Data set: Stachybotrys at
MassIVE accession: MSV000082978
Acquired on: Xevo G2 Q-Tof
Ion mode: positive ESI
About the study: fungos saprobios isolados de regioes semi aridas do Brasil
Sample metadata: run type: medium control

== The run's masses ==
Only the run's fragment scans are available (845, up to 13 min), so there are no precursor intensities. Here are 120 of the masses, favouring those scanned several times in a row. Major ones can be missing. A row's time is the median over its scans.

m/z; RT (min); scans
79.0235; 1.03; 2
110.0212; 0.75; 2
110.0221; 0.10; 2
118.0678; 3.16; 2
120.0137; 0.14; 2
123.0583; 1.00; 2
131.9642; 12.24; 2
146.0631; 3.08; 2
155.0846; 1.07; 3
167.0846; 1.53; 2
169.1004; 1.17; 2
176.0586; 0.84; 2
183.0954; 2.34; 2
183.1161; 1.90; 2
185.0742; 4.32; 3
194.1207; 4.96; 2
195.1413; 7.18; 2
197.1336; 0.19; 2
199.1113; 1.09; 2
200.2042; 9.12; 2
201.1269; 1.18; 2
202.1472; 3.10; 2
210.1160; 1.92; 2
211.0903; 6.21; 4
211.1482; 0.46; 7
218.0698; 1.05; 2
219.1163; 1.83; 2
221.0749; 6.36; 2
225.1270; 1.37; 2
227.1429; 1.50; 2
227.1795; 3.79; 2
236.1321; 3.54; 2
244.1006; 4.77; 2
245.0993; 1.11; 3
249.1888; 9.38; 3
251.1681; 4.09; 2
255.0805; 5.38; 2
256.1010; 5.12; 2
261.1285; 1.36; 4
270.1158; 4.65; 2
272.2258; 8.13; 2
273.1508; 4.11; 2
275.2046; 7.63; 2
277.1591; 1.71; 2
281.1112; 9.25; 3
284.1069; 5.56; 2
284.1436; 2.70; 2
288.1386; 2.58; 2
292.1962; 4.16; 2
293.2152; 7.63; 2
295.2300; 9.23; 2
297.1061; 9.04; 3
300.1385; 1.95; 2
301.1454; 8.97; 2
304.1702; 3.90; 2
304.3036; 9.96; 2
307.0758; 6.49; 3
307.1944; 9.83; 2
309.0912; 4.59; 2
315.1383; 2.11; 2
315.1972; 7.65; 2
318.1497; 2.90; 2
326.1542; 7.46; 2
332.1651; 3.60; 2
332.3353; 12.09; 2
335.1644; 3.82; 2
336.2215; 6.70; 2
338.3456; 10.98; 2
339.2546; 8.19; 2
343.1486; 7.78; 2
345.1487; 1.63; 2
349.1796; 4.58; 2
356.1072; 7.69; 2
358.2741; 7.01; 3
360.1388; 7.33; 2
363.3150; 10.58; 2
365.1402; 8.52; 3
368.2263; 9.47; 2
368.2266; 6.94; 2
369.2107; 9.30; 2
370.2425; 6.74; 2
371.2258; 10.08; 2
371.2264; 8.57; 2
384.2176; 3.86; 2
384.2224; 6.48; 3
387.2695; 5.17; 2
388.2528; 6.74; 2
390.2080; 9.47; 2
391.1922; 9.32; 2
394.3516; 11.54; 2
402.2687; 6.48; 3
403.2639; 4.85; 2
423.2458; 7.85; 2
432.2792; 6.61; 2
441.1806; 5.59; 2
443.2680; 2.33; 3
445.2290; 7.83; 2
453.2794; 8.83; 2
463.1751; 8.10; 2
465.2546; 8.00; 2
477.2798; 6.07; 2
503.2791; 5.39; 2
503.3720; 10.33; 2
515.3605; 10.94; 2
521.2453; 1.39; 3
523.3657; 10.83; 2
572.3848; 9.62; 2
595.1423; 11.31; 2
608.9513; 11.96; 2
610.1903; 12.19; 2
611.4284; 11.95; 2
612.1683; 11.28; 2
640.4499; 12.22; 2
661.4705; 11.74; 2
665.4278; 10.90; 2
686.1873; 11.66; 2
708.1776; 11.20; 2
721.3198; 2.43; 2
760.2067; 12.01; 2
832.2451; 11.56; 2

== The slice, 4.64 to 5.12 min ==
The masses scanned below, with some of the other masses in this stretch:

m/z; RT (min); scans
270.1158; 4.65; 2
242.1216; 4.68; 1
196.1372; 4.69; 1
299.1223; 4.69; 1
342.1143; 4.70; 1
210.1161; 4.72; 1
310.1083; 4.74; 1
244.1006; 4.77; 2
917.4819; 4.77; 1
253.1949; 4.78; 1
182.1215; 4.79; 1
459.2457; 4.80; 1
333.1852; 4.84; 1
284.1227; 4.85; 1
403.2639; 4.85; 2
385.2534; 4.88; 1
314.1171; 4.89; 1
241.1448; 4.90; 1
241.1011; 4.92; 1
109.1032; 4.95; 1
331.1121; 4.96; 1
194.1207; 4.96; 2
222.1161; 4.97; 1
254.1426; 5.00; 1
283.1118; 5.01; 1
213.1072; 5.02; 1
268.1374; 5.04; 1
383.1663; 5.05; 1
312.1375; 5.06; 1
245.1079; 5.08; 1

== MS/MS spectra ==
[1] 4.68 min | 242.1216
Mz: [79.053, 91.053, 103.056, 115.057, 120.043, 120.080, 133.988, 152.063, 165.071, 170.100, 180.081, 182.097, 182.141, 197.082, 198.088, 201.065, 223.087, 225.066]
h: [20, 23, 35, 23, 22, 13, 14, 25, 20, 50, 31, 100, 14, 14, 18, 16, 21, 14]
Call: Precursor loses C2H4O2 to 182.097. Fragments with one fitting formula: 120.080 C8H10N+. No confident formula. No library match.

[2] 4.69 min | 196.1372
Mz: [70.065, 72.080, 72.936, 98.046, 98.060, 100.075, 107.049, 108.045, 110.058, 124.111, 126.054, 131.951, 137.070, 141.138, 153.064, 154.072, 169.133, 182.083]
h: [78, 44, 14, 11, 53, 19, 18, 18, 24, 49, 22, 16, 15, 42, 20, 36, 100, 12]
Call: No confident formula. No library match.

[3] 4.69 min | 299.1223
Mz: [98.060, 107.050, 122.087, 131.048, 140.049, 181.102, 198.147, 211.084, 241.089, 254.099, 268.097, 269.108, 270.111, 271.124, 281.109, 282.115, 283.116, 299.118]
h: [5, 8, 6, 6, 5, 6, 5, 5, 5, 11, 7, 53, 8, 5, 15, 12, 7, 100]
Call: Precursor loses H2O to 281.109, CH2O to 269.108. Tentative formulas, best first: C17H16FN2O2+ 0.86. Top candidate: [M+H]+ of C17H15FN2O2. Under C17H16FN2O2+: assigned product ions: 281.109 C17H14FN2O+, 271.124 C16H16FN2O+, 269.108 C16H14FN2O+, 131.048 C9H7O+, 98.060 C5H8NO+. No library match.

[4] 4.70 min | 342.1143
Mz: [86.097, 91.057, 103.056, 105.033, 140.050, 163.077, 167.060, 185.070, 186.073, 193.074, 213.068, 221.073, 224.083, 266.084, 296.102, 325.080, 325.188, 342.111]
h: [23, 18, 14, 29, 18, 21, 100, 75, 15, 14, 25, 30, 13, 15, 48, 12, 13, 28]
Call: Precursor loses C5H7NO3 to 213.068. Fragments with one fitting formula: 86.097 C5H12N+. No confident formula. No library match.

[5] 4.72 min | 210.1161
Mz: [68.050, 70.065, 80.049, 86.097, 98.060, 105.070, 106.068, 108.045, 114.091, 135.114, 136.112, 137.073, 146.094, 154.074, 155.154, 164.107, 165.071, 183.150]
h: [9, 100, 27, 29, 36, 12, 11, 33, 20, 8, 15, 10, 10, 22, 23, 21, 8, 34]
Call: Fragments with one fitting formula: 86.097 C5H12N+. No confident formula. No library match.

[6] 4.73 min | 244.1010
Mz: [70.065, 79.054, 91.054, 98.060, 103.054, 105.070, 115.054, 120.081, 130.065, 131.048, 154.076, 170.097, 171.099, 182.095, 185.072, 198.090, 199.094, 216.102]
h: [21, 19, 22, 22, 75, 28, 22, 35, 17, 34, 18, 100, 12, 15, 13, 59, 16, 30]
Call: Ion formula probably C14H14NO3+. A better scan would help confirm this.
Annotated peaks: 216.102 C13H14NO2+ loss of CO | 198.090 C13H12NO+ loss of CH2O2 | 182.095 C13H12N+ loss of CH2O3 | 170.097 C12H12N+ loss of C2H2O3 | 154.076 C12H10+• | 131.048 C9H7O+ loss of C5H7NO2 | 130.065 C9H8N+ loss of C5H6O3 | 120.081 C8H10N+ loss of C6H4O3 | 115.054 C9H7+ loss of C5H7NO3 | 105.070 C8H9+ loss of C6H5NO3 | 103.054 C8H7+ loss of C6H7NO3 | 98.060 C5H8NO+ loss of C9H6O2 | 91.054 C7H7+ loss of C7H7NO3 | 79.054 C6H7+ loss of C8H7NO3 | 70.065 C4H8N+ loss of C10H6O3

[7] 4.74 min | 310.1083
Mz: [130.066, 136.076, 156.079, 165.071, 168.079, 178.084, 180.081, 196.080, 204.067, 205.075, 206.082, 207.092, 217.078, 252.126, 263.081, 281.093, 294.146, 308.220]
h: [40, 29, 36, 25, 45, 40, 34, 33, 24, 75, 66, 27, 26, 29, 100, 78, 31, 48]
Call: Fragments with one fitting formula: 136.076 C8H10NO+. No confident formula. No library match.

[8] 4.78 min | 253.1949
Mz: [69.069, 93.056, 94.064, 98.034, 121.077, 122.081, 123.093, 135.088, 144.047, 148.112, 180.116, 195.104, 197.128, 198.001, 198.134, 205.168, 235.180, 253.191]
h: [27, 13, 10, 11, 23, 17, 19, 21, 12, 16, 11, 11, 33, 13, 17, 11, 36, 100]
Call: Fragments with one fitting formula: 69.069 C5H9+. Tentative formulas, best first: C14H25N2O2+ 0.10. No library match.

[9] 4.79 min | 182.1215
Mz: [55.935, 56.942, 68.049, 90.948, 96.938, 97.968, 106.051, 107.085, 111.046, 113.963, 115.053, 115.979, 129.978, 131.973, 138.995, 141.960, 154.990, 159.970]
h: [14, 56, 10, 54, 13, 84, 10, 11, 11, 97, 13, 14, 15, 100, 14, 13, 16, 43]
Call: No confident formula. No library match.

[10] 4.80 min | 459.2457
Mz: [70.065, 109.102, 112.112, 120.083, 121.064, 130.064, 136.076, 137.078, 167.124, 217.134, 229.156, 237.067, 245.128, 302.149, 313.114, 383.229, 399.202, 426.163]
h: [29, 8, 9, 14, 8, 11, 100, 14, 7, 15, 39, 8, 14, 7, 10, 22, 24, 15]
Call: Fragments with one fitting formula: 112.112 C7H14N+, 109.102 C8H13+, 70.065 C4H8N+. No confident formula. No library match.

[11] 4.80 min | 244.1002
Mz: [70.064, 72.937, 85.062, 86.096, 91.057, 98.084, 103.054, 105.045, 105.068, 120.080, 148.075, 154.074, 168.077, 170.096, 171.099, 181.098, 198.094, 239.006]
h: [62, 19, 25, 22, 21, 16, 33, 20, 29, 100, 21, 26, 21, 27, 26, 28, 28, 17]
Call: Ion formula probably C14H14NO3+. A better scan would help confirm this. Some main peaks are unassigned, so the spectrum may be mixed.

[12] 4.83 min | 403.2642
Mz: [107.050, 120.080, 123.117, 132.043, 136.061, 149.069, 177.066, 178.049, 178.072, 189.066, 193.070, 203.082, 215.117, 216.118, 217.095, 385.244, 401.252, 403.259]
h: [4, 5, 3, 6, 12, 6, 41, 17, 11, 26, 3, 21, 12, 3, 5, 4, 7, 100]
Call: Ion formula probably C23H35N2O4+.
Annotated peaks: 403.259 C23H35N2O4+ precursor | 217.095 C12H13N2O2+ loss of C11H22O2 | 215.117 C13H15N2O+ loss of C10H20O3 | 203.082 C11H11N2O2+ | 189.066 C10H9N2O2+ | 178.049 C9H8NO3+ | 177.066 C9H9N2O2+ | 136.061 C4H10NO4+ | 132.043 C8H6NO+ | 123.117 C9H15+ | 120.080 C8H10N+ | 107.050 C7H7O+

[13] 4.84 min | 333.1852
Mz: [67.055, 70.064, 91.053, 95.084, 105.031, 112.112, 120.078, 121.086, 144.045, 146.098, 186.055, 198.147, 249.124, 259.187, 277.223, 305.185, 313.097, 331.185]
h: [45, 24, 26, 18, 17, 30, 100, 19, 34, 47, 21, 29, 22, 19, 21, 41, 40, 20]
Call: Fragments with one fitting formula: 121.086 C5H13O3+, 112.112 C7H14N+, 70.064 C4H8N+, 67.055 C5H7+. No confident formula. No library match.

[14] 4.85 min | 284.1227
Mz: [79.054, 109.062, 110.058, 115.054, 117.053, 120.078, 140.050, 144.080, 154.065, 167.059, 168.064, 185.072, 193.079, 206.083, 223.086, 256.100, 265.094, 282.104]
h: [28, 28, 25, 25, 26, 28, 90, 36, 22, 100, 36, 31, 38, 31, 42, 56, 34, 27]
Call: Ion formula probably C19H14N3+. A better scan would help confirm this.

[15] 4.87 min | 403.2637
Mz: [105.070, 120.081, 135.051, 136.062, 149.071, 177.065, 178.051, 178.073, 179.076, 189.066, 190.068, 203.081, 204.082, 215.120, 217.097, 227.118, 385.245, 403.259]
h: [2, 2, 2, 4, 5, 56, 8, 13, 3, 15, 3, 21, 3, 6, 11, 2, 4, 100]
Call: Ion C23H35N2O4+, likely [M+H]+ of C23H34N2O4; structure open.
Annotated peaks: 403.259 C23H35N2O4+ precursor | 385.245 C23H33N2O3+ loss of H2O | 217.097 C12H13N2O2+ loss of C11H22O2 | 203.081 C11H11N2O2+ | 189.066 C10H9N2O2+ | 178.073 C9H10N2O2+• | 177.065 C9H9N2O2+ | 149.071 C8H9N2O+

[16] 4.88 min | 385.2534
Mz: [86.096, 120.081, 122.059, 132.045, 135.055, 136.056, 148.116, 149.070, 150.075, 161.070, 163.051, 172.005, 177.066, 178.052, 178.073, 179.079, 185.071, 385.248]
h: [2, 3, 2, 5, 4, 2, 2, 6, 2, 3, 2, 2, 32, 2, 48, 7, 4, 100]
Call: Ion C23H33N2O3+, likely [M+H]+ of C23H32N2O3; structure open. Class: Isoindoles and derivatives.
Annotated peaks: 385.248 C23H33N2O3+ precursor | 185.071 C11H9N2O+ | 178.073 C9H10N2O2+• | 177.066 C9H9N2O2+ | 163.051 C8H7N2O2+ | 161.070 C9H9N2O+ | 149.070 C8H9N2O+ | 135.055 C7H7N2O+ | 132.045 C8H6NO+ | 122.059 C7H8NO+ | 120.081 C8H10N+ | 86.096 C5H12N+
Chance of each structure for C23H32N2O3 [M+H]+: 20% CC1CCC2C(C)(C)C(O)CCC2(C)C12Cc1c(O)cc3c(c1O2)CNC3=N | 18% CC1CCC2C(C)(C)C(O)CCC2(C)C12Cc1c(O)cc3c(c1O2)C(N)=NC3 | 62% none of these

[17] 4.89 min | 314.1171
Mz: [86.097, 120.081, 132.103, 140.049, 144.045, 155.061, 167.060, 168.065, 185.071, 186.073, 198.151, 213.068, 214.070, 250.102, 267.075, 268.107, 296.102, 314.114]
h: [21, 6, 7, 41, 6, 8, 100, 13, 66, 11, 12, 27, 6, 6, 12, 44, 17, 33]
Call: Tentatively CC(O)C(NC(=O)c1cc2c(cn1)[nH]c1ccccc12)C(=O)O (C16H15N3O4, [M+H]+).
Annotated peaks: 314.114 C16H16N3O4+ precursor | 296.102 C16H14N3O3+ loss of H2O | 268.107 C15H14N3O2+ loss of CH2O2 | 267.075 C15H11N2O3+ loss of CH5NO | 185.071 C11H9N2O+ loss of C5H7NO3 | 167.060 C11H7N2+ loss of C5H9NO4 | 155.061 C10H7N2+ loss of C6H9NO4 | 144.045 C9H6NO+ loss of C7H10N2O3 | 140.049 C10H6N+ loss of C6H10N2O4 | 120.081 C8H10N+ loss of C8H6N2O4
Chance of each structure for C16H15N3O4 [M+H]+: 56% CC(O)C(NC(=O)c1cc2c(cn1)[nH]c1ccccc12)C(=O)O | 4% CC(O)C(NC(=O)c1nccc2c1[nH]c1ccccc12)C(=O)O (in silico) | 40% none of these

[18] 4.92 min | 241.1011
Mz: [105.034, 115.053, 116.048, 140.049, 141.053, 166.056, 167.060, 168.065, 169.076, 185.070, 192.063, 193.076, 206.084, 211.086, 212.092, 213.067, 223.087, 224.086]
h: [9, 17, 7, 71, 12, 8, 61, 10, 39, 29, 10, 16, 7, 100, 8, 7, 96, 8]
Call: Composition C14H13N2O2+; not identified further. Possibly formed in the source.
Annotated peaks: 223.087 C14H11N2O+ loss of H2O | 213.067 C12H9N2O2+ loss of C2H4 | 211.086 C13H11N2O+ loss of CH2O | 193.076 C13H9N2+ loss of CH4O2 | 185.070 C11H9N2O+ loss of C3H4O | 169.076 C11H9N2+ loss of C3H4O2 | 167.060 C11H7N2+ loss of C3H6O2 | 140.049 C10H6N+ loss of C4H7NO2 | 115.053 C9H7+ loss of C5H6N2O2 | 105.034 C7H5O+ loss of C7H8N2O

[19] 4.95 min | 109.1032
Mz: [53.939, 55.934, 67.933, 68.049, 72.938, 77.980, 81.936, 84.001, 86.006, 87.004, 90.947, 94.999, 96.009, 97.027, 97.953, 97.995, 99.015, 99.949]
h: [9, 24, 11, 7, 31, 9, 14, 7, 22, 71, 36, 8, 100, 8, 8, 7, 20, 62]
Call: No confident formula. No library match.

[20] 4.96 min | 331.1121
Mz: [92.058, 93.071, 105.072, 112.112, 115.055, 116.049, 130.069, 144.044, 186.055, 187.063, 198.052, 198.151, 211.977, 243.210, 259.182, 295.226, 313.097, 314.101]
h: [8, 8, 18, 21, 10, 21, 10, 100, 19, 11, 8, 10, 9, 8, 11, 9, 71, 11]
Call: Precursor loses H2O to 313.097. Fragments with one fitting formula: 116.049 C8H6N+, 115.055 C9H7+, 112.112 C7H14N+. Tentative formulas, best first: C17H16FN2O4+ 0.16. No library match.

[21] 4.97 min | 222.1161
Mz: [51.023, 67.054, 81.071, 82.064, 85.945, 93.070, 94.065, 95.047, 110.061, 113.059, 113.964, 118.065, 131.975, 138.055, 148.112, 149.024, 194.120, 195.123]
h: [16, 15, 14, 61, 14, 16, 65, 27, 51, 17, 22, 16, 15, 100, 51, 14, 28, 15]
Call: Ion formula probably C12H16NO3+. A better scan would help confirm this.
Annotated peaks: 149.024 C8H5O3+ loss of C4H11N | 148.112 C10H14N+ loss of C2H2O3 | 138.055 C7H8NO2+ loss of C5H8O | 118.065 C8H8N+ loss of C4H8O3 | 113.059 C6H9O2+ loss of C6H7NO | 110.061 C6H8NO+ loss of C6H8O2 | 94.065 C6H8N+ loss of C6H8O3 | 93.070 C7H9+ loss of C5H7NO3 | 82.064 C5H8N+ loss of C7H8O3 | 81.071 C6H9+ loss of C6H7NO3 | 67.054 C5H7+ loss of C7H9NO3 | 51.023 C4H3+ loss of C8H13NO3

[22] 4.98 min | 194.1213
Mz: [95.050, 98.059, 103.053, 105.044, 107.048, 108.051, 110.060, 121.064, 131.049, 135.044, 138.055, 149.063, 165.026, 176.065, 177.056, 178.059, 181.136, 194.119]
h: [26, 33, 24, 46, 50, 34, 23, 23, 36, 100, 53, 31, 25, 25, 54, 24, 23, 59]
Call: No confident formula. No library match.

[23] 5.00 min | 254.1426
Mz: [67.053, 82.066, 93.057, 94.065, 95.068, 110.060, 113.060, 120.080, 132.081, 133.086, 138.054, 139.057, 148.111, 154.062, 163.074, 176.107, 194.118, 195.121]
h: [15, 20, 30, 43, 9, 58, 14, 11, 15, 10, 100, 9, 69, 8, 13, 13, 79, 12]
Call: Ion formula probably C13H20NO4+. A better scan would help confirm this.
Annotated peaks: 194.118 C11H16NO2+ loss of C2H4O2 | 176.107 C11H14NO+ loss of C2H6O3 | 163.074 C10H11O2+ loss of C3H9NO2 | 148.111 C10H14N+ loss of C3H6O4 | 138.054 C7H8NO2+ loss of C6H12O2 | 133.086 C6H13O3+ loss of C7H7NO | 132.081 C9H10N+ loss of C4H10O4 | 120.080 C8H10N+ loss of C5H10O4 | 113.060 C6H9O2+ loss of C7H11NO2 | 110.060 C6H8NO+ loss of C7H12O3 | 94.065 C6H8N+ loss of C7H12O4 | 93.057 C6H7N+• | 82.066 C5H8N+ loss of C8H12O4 | 67.053 C5H7+ loss of C8H13NO4

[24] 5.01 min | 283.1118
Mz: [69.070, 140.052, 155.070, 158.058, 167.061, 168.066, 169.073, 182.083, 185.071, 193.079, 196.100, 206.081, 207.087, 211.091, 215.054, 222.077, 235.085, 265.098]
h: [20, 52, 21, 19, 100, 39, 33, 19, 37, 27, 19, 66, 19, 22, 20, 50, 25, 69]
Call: Ion formula probably C16H15N2O3+. A better scan would help confirm this.
Annotated peaks: 265.098 C16H13N2O2+ loss of H2O | 235.085 C15H11N2O+ loss of CH4O2 | 222.077 C14H10N2O+• | 206.081 C11H12NO3+ loss of C5H3N | 196.100 C13H12N2+• | 185.071 C11H9N2O+ loss of C5H6O2 | 182.083 C12H10N2+• | 169.073 C8H11NO3+• | 167.061 C11H7N2+ loss of C5H8O3 | 155.070 C8H11O3+ loss of C8H4N2 | 69.070 C5H9+

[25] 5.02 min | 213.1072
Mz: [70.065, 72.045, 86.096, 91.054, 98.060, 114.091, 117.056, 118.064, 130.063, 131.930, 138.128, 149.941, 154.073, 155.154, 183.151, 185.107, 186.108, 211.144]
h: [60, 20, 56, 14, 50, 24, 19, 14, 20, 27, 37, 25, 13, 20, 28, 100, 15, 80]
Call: Fragments with one fitting formula: 138.128 C9H16N+, 91.054 C7H7+, 72.045 C3H6NO+, 70.065 C4H8N+. No confident formula. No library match.

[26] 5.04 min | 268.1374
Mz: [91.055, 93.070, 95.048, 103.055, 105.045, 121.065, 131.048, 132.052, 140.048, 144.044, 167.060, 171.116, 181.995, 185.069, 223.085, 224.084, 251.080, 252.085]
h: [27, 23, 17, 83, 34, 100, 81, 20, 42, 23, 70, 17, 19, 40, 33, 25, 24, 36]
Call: Ion formula probably C17H18NO2+.

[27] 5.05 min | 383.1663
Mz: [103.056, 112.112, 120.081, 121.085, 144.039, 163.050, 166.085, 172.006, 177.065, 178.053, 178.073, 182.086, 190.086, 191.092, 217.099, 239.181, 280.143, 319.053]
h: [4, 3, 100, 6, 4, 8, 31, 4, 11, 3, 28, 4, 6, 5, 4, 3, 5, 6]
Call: Fragments with one fitting formula: 120.081 C8H10N+. Tentative formulas, best first: C18H27N2O5S+ 0.13. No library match.

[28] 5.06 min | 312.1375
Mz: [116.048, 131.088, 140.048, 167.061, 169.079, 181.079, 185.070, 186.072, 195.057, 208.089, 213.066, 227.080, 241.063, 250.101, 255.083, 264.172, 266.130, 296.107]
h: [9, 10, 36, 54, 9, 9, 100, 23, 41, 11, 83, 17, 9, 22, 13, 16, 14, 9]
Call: Ion C17H18N3O3+, likely [M+H]+ of C17H17N3O3; structure open.
Annotated peaks: 266.130 C16H16N3O+ loss of CH2O2 | 227.080 C13H11N2O2+ loss of C4H7NO | 213.066 C12H9N2O2+ loss of C5H9NO | 208.089 C15H12O+• | 185.070 C11H9N2O+ loss of C6H9NO2 | 167.061 C11H7N2+ loss of C6H11NO3 | 140.048 C10H6N+ loss of C7H12N2O3 | 116.048 C8H6N+ loss of C9H12N2O3

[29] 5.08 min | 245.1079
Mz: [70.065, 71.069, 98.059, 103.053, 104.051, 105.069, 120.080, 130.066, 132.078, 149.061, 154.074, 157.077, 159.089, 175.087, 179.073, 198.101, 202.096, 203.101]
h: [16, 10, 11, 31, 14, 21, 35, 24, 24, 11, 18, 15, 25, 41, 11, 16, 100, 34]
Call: Fragments with one fitting formula: 120.080 C8H10N+, 105.069 C8H9+, 70.065 C4H8N+. No confident formula. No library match.

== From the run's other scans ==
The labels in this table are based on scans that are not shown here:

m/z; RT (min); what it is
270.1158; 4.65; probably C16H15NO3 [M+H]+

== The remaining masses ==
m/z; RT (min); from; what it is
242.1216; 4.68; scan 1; no label
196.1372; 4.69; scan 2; no label
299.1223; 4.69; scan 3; no label
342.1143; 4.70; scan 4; no label
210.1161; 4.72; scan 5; no label
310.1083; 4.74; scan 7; no label
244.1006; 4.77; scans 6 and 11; tentatively C14H14NO3+
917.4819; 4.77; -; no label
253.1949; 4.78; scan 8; no label
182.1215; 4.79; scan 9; no label
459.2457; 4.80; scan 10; no label
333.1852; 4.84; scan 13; no label
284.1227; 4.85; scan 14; tentatively C19H14N3+
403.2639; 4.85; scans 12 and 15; probably C23H34N2O4 [M+H]+
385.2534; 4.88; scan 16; probably C23H32N2O3 [M+H]+
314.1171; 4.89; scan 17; tentatively CC(O)C(NC(=O)c1cc2c(cn1)[nH]c1ccccc12)C(=O)O, C16H15N3O4 [M+H]+
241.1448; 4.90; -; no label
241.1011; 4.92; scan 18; C14H13N2O2+
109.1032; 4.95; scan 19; no label
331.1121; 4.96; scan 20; no label
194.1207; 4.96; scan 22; no label
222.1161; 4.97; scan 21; tentatively C12H16NO3+
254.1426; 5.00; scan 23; tentatively C13H20NO4+
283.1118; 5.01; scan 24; tentatively C16H15N2O3+
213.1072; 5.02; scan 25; no label
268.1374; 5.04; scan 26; tentatively C17H18NO2+
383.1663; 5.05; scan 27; no label
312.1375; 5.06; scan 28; probably C17H17N3O3 [M+H]+
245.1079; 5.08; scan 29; no label